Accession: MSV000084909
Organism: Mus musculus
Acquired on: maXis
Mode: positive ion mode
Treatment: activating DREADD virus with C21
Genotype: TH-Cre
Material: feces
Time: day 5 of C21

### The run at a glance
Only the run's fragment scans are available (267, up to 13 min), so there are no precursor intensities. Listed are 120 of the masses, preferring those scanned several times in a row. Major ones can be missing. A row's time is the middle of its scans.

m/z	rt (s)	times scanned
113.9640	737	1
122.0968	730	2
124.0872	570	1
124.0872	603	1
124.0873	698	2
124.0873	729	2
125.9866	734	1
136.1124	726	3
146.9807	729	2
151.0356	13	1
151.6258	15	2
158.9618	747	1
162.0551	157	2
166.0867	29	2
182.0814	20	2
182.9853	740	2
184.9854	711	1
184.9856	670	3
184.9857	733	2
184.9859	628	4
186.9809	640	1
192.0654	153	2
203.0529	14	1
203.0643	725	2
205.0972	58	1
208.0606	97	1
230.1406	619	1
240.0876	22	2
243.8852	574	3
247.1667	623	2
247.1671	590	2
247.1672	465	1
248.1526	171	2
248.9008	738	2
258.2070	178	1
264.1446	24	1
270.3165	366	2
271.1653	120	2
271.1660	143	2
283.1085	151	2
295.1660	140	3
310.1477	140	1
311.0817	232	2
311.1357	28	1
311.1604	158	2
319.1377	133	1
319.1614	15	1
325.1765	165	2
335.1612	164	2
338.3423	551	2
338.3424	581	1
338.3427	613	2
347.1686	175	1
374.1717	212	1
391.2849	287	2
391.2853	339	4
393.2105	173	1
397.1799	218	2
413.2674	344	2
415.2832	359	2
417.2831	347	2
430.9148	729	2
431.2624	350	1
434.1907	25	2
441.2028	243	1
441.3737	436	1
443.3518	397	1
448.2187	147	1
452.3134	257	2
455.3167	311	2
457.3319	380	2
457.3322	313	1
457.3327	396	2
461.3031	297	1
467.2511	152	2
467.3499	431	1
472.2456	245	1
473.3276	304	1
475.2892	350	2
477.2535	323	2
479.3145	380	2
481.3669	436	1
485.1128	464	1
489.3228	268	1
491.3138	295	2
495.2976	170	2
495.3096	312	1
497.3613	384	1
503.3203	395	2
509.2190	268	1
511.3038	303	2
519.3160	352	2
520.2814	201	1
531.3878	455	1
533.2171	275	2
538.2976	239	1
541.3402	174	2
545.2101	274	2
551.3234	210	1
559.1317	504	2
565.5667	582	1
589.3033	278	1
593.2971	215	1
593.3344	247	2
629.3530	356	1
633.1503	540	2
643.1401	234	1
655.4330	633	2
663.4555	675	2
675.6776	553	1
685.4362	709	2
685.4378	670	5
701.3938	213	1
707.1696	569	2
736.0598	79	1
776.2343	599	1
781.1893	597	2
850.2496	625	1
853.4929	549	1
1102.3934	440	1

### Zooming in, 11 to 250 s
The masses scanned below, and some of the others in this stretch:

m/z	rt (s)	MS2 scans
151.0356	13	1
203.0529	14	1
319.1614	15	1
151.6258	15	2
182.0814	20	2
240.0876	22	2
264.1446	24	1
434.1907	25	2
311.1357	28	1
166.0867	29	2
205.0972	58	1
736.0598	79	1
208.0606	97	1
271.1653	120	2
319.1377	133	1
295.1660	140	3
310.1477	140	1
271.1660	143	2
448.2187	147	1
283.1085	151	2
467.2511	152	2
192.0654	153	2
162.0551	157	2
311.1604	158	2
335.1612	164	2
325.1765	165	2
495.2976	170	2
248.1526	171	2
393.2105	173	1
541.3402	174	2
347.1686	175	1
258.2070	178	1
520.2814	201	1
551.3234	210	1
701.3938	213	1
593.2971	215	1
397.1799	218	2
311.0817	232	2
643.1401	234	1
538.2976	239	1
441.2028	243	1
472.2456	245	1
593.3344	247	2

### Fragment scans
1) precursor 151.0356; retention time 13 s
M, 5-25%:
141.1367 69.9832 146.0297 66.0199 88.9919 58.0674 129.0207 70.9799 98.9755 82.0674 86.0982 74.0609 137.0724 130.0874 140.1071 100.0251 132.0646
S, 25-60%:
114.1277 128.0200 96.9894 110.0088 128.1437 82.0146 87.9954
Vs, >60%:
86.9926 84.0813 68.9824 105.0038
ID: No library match. No formula scored well.

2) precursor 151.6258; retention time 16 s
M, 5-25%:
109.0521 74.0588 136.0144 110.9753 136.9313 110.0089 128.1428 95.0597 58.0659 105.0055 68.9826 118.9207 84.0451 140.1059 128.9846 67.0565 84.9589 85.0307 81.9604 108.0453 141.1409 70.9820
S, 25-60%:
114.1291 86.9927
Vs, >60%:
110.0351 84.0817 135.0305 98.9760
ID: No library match. No formula scored well.

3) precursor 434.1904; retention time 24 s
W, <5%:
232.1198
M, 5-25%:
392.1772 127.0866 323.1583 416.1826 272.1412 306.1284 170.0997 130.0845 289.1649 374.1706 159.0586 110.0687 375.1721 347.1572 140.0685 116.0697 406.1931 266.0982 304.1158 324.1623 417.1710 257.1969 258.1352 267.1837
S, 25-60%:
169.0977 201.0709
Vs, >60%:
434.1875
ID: Ion C17H32N5O4S2+, likely [M+H]+ of C17H31N5O4S2; structure open. A better scan would help confirm this.
Annotated peaks: m/z 127.0866 C6H11N2O+ | m/z 140.0685 C5H8N4O+• | m/z 159.0586 C6H11N2OS+ | m/z 169.0977 C8H13N2O2+ | m/z 257.1969 C12H25N4O2+ | m/z 258.1352 C13H24NS2+ | m/z 266.0982 C9H20N3O2S2+ | m/z 304.1158 C12H22N3O2S2+ | m/z 306.1284 C15H20N3O2S+ | m/z 347.1572 C14H27N4O2S2+ | m/z 392.1772 C15H30N5O3S2+ | m/z 406.1931 C16H32N5O3S2+ | m/z 434.1875 C17H32N5O4S2+ precursor

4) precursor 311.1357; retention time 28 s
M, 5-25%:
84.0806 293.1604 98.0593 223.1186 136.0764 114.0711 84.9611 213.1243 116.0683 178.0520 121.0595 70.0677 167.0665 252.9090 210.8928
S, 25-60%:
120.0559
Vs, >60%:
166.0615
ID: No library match. Formula candidates: C13H19N4O5+, score 0.54. Top candidate: [M+H]+ of C13H18N4O5. Under C13H19N4O5+: fragment formulas: 223.1186 C10H15N4O2+, 213.1243 C10H17N2O3+, 166.0615 C7H8N3O2+, 136.0764 C8H10NO+, 120.0559 C6H6N3+, 98.0593 C5H8NO+, 84.0806 C5H10N+.

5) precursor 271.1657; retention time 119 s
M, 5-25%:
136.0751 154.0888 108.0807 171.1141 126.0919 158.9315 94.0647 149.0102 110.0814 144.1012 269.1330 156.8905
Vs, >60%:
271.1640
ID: Best ion formula, uncertain: C13H23N2O4+. A better scan would help confirm this.

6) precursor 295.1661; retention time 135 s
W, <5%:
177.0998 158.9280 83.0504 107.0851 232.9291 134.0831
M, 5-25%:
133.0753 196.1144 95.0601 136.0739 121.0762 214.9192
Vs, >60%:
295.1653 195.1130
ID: Best ion formula, uncertain: C15H23N2O4+.
Annotated peaks: m/z 95.0601 C5H7N2+ | m/z 107.0851 C8H11+ | m/z 121.0762 C7H9N2+ | m/z 133.0753 C8H9N2+ | m/z 195.1130 C10H15N2O2+ | m/z 295.1653 C15H23N2O4+ precursor

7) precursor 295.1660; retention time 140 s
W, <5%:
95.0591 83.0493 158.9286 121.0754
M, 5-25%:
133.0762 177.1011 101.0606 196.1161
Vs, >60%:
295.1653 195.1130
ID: Best ion formula, uncertain: C15H23N2O4+.
Annotated peaks: m/z 101.0606 C5H9O2+ | m/z 133.0762 C8H9N2+ | m/z 195.1130 C10H15N2O2+ | m/z 295.1653 C15H23N2O4+ precursor

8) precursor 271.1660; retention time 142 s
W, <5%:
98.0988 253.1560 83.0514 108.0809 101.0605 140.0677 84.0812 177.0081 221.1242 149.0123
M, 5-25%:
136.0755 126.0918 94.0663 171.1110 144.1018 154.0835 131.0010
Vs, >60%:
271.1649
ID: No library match. No formula scored well. Mass differences fit H2O to 253.1560. By mass alone: 126.0918 C7H12NO+, 108.0809 C7H10N+, 101.0605 C5H9O2+, 84.0812 C5H10N+.

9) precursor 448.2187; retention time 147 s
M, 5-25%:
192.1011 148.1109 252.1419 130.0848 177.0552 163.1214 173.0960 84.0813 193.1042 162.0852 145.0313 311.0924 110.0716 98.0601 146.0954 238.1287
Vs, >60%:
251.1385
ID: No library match. No formula scored well. By mass alone: 98.0601 C5H8NO+, 84.0813 C5H10N+.

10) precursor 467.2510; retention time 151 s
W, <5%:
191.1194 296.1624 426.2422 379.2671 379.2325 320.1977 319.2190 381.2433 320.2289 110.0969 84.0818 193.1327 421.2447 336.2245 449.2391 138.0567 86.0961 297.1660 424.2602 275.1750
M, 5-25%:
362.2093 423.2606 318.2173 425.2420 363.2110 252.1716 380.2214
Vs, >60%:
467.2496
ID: Best ion formula, uncertain: C22H35N4O7+.
Ranked candidates for C22H34N4O7 [M+H]+: CC(=O)NC(CCCCN=c1ccn(CCCCC(NC(C)=O)C(=O)O)c(C)c1O)C(=O)O 23% | none of these 77%
Annotated peaks: m/z 84.0818 C5H10N+ | m/z 86.0961 C5H12N+ | m/z 110.0969 C7H12N+ | m/z 193.1327 C11H17N2O+ | m/z 252.1716 C13H22N3O2+ | m/z 275.1750 C16H23N2O2+ | m/z 296.1624 C16H24O5+• | m/z 318.2173 C18H28N3O2+ | m/z 320.1977 C17H26N3O3+ | m/z 379.2325 C19H31N4O4+ | m/z 421.2447 C21H33N4O5+ | m/z 423.2606 C21H35N4O5+ | m/z 449.2391 C22H33N4O6+ | m/z 467.2496 C22H35N4O7+ precursor

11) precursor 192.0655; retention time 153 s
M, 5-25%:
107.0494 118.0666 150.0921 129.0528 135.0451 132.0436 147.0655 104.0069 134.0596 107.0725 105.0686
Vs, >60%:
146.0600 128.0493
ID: Likely (2-oxo-2,3-dihydro-1H-indol-3-yl)acetic acid, O=C(O)CC1C(O)=Nc2ccccc21 (C10H9NO3, [M+H]+). Class: Indoles and derivatives.
Ranked candidates for C10H9NO3 [M+H]+: (2-oxo-2,3-dihydro-1H-indol-3-yl)acetic acid, O=C(O)CC1C(O)=Nc2ccccc21 86% | none of these 14%
Annotated peaks: m/z 107.0494 C7H7O+ | m/z 128.0493 C9H6N+ | m/z 132.0436 C8H6NO+ (piece *C1C(O)=Nc2ccccc21) | m/z 134.0596 C8H8NO+ (piece *C1C(O)=Nc2ccccc21) | m/z 135.0451 C8H7O2+ | m/z 146.0600 C9H8NO+

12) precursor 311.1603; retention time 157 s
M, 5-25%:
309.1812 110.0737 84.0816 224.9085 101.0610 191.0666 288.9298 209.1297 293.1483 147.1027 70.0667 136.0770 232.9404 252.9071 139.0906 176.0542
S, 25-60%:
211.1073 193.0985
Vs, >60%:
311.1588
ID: Best ion formula, uncertain: C15H23N2O5+.

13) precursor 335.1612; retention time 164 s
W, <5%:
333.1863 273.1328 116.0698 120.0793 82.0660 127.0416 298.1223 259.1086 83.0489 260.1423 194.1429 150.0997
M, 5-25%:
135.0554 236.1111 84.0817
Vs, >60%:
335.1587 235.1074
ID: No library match. Formula candidates: C17H23N2O5+, score 0.59. Under C17H23N2O5+: peaks explained: 235.1074 C12H15N2O3+, 135.0554 C7H7N2O+, 116.0698 C5H10NO2+, 84.0817 C5H10N+.

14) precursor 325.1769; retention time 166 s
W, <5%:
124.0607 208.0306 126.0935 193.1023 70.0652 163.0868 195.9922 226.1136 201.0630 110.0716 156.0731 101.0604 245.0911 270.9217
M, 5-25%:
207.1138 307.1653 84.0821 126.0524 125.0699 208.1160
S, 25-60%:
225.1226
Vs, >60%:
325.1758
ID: Ion C16H25N2O5+, likely [M+H]+ of C16H24N2O5; structure open. A better scan would help confirm this.
Annotated peaks: m/z 70.0652 C4H8N+ | m/z 101.0604 C5H9O2+ | m/z 124.0607 C3H10NO4+ | m/z 163.0868 C9H11N2O+ | m/z 193.1023 C15H13+ | m/z 207.1138 C11H15N2O2+ | m/z 225.1226 C11H17N2O3+ | m/z 245.0911 C13H13N2O3+ | m/z 307.1653 C16H23N2O4+ | m/z 325.1758 C16H25N2O5+ precursor

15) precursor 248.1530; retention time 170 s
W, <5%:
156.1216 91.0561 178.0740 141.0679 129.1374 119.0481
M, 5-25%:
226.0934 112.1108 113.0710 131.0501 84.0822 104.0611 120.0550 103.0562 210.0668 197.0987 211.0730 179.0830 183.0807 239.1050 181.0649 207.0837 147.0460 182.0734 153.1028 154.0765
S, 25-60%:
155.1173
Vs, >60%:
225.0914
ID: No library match. No formula scored well. By mass alone: 153.1028 C8H13N2O+, 113.0710 C5H9N2O+.

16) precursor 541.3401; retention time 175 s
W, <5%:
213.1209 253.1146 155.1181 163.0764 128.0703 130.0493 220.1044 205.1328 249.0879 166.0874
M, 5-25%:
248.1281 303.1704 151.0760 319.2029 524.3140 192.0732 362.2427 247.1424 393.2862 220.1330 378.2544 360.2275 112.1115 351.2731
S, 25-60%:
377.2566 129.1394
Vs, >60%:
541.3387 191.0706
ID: Ion C30H45N4O5+, likely [M+H]+ of C30H44N4O5; structure open.
Annotated peaks: m/z 112.1115 C7H14N+ | m/z 128.0703 C6H10NO2+ | m/z 129.1394 C7H17N2+ | m/z 130.0493 C5H8NO3+ | m/z 151.0760 C9H11O2+ | m/z 155.1181 C8H15N2O+ | m/z 163.0764 C10H11O2+ | m/z 191.0706 C11H11O3+ | m/z 205.1328 C12H17N2O+ | m/z 220.1330 C13H18NO2+ | m/z 248.1281 C14H18NO3+ | m/z 249.0879 C12H13N2O4+ | m/z 303.1704 C17H23N2O3+ | m/z 319.2029 C18H27N2O3+ | m/z 360.2275 C20H30N3O3+ | m/z 362.2427 C20H32N3O3+ | m/z 378.2544 C24H32N3O+ | m/z 393.2862 C21H37N4O3+ | m/z 524.3140 C30H42N3O5+ | m/z 541.3387 C30H45N4O5+ precursor

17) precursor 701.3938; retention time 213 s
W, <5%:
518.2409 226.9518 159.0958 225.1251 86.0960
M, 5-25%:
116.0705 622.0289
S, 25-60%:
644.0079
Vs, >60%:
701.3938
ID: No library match. No formula scored well. By mass alone: 116.0705 C5H10NO2+, 86.0960 C5H12N+.

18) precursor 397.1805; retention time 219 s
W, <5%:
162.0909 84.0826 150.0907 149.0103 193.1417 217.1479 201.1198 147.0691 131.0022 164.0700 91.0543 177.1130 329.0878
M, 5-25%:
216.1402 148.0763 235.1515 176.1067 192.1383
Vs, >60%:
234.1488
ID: Best ion formula, uncertain: C19H29N2O5S+.
Annotated peaks: m/z 148.0763 C9H10NO+ | m/z 176.1067 C11H14NO+ | m/z 192.1383 C12H18NO+ | m/z 234.1488 C14H20NO2+

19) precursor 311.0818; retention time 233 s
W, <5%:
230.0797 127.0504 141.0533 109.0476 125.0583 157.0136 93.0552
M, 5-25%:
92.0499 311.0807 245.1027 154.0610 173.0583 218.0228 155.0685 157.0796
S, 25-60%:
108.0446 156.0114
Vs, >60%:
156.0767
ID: Likely Sulfadimethoxine, COc1cc(NS(=O)(=O)c2ccc(N)cc2)nc(OC)n1 (C12H14N4O4S, [M+H]+). Class: Benzene and substituted derivatives.
Ranked candidates for C12H14N4O4S [M+H]+: Sulfadimethoxine, COc1cc(NS(=O)(=O)c2ccc(N)cc2)nc(OC)n1 79% | sulphamoprine, COc1cc(OC)nc(NS(=O)(=O)c2ccc(N)cc2)n1 9% | Sulfadoxine, COc1ncnc(NS(=O)(=O)c2ccc(N)cc2)c1OC 5% | none of these 7%
Annotated peaks: m/z 92.0499 C6H6N+ (piece *c1ccc(N)cc1) | m/z 108.0446 C6H6NO+ | m/z 127.0504 C5H7N2O2+ | m/z 154.0610 C6H8N3O2+ (piece *Nc1cc(OC)nc(OC)n1) | m/z 156.0114 C6H6NO2S+ (piece *S(=O)(=O)c1ccc(N)cc1) | m/z 156.0767 C6H10N3O2+ (piece *Nc1cc(OC)nc(OC)n1) | m/z 218.0228 C6H8N3O4S+ (piece *S(=O)(=O)Nc1cc(OC)nc(OC)n1) | m/z 245.1027 C12H13N4O2+ | m/z 311.0807 C12H15N4O4S+ precursor

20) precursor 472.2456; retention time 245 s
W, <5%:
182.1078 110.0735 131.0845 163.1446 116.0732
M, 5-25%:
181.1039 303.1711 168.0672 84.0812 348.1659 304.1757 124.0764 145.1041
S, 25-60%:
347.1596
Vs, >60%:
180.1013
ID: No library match. No formula scored well. By mass alone: 124.0764 C7H10NO+, 84.0812 C5H10N+.

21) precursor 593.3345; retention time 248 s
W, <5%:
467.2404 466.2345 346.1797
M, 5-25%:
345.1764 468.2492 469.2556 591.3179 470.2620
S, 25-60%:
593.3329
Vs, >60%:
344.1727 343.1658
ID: Ion C33H45N4O6+, likely [M+H]+ of C33H44N4O6; structure open. Class: Tetrapyrroles and derivatives.
Ranked candidates for C33H44N4O6 [M+H]+: CCC1=C(C)C(=O)NC1CC1=NC(=Cc2[nH]c(CC3NC(=O)C(CC)C3C)c(C)c2CCC(=O)O)C(CCC(=O)O)=C1C (in silico) 12% | CCC=C(C)C(Cc1[nH]c(C=C2N=C(CC3NC(=O)C(C)=C3CC)C(C)=C2CCC(=O)O)c(CCC(=O)O)c1C)NC=O 4% | none of these 84%
Annotated peaks: m/z 343.1658 C19H23N2O4+ | m/z 344.1727 C19H24N2O4+• | m/z 466.2345 C26H32N3O5+ | m/z 468.2492 C26H34N3O5+ | m/z 469.2556 C26H35N3O5+• | m/z 593.3329 C33H45N4O6+ precursor

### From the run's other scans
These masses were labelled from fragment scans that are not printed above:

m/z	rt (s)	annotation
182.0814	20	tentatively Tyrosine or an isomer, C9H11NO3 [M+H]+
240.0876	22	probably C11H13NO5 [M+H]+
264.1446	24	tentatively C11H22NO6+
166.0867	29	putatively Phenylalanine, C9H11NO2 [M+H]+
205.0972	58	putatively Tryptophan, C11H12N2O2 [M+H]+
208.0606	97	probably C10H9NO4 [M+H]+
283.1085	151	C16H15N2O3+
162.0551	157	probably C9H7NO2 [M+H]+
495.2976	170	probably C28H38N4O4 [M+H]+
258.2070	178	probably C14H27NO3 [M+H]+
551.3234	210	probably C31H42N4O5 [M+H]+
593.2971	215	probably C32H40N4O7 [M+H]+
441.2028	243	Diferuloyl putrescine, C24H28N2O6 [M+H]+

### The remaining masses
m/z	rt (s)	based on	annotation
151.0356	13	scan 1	no label
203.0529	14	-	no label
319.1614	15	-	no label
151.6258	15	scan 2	no label
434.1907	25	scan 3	probably C17H31N5O4S2 [M+H]+
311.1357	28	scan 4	no label
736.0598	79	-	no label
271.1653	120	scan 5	tentatively C13H23N2O4+
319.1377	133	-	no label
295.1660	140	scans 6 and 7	tentatively C15H23N2O4+
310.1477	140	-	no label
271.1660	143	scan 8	no label
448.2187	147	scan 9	no label
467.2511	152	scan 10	tentatively C22H35N4O7+
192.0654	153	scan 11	likely (2-oxo-2,3-dihydro-1H-indol-3-yl)acetic acid, C10H9NO3 [M+H]+
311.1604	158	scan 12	tentatively C15H23N2O5+
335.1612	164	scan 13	no label
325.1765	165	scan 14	probably C16H24N2O5 [M+H]+
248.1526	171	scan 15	no label
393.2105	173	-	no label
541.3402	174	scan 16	probably C30H44N4O5 [M+H]+
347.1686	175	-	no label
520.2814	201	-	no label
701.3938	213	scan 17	no label
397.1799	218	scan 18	tentatively C19H29N2O5S+
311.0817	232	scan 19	likely Sulfadimethoxine, C12H14N4O4S [M+H]+, often an added standard
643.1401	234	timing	probably [2M+Na]+ of the molecule that gives 311.0817 (likely Sulfadimethoxine), often an added standard
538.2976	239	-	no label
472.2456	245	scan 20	no label
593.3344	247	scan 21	probably C33H44N4O6 [M+H]+

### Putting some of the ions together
- At 232 s, 2 masses probably come from one molecule, likely Sulfadimethoxine (C12H14N4O4S), often an added standard: 311.0817 [M+H]+ and 643.1401 [2M+Na]+.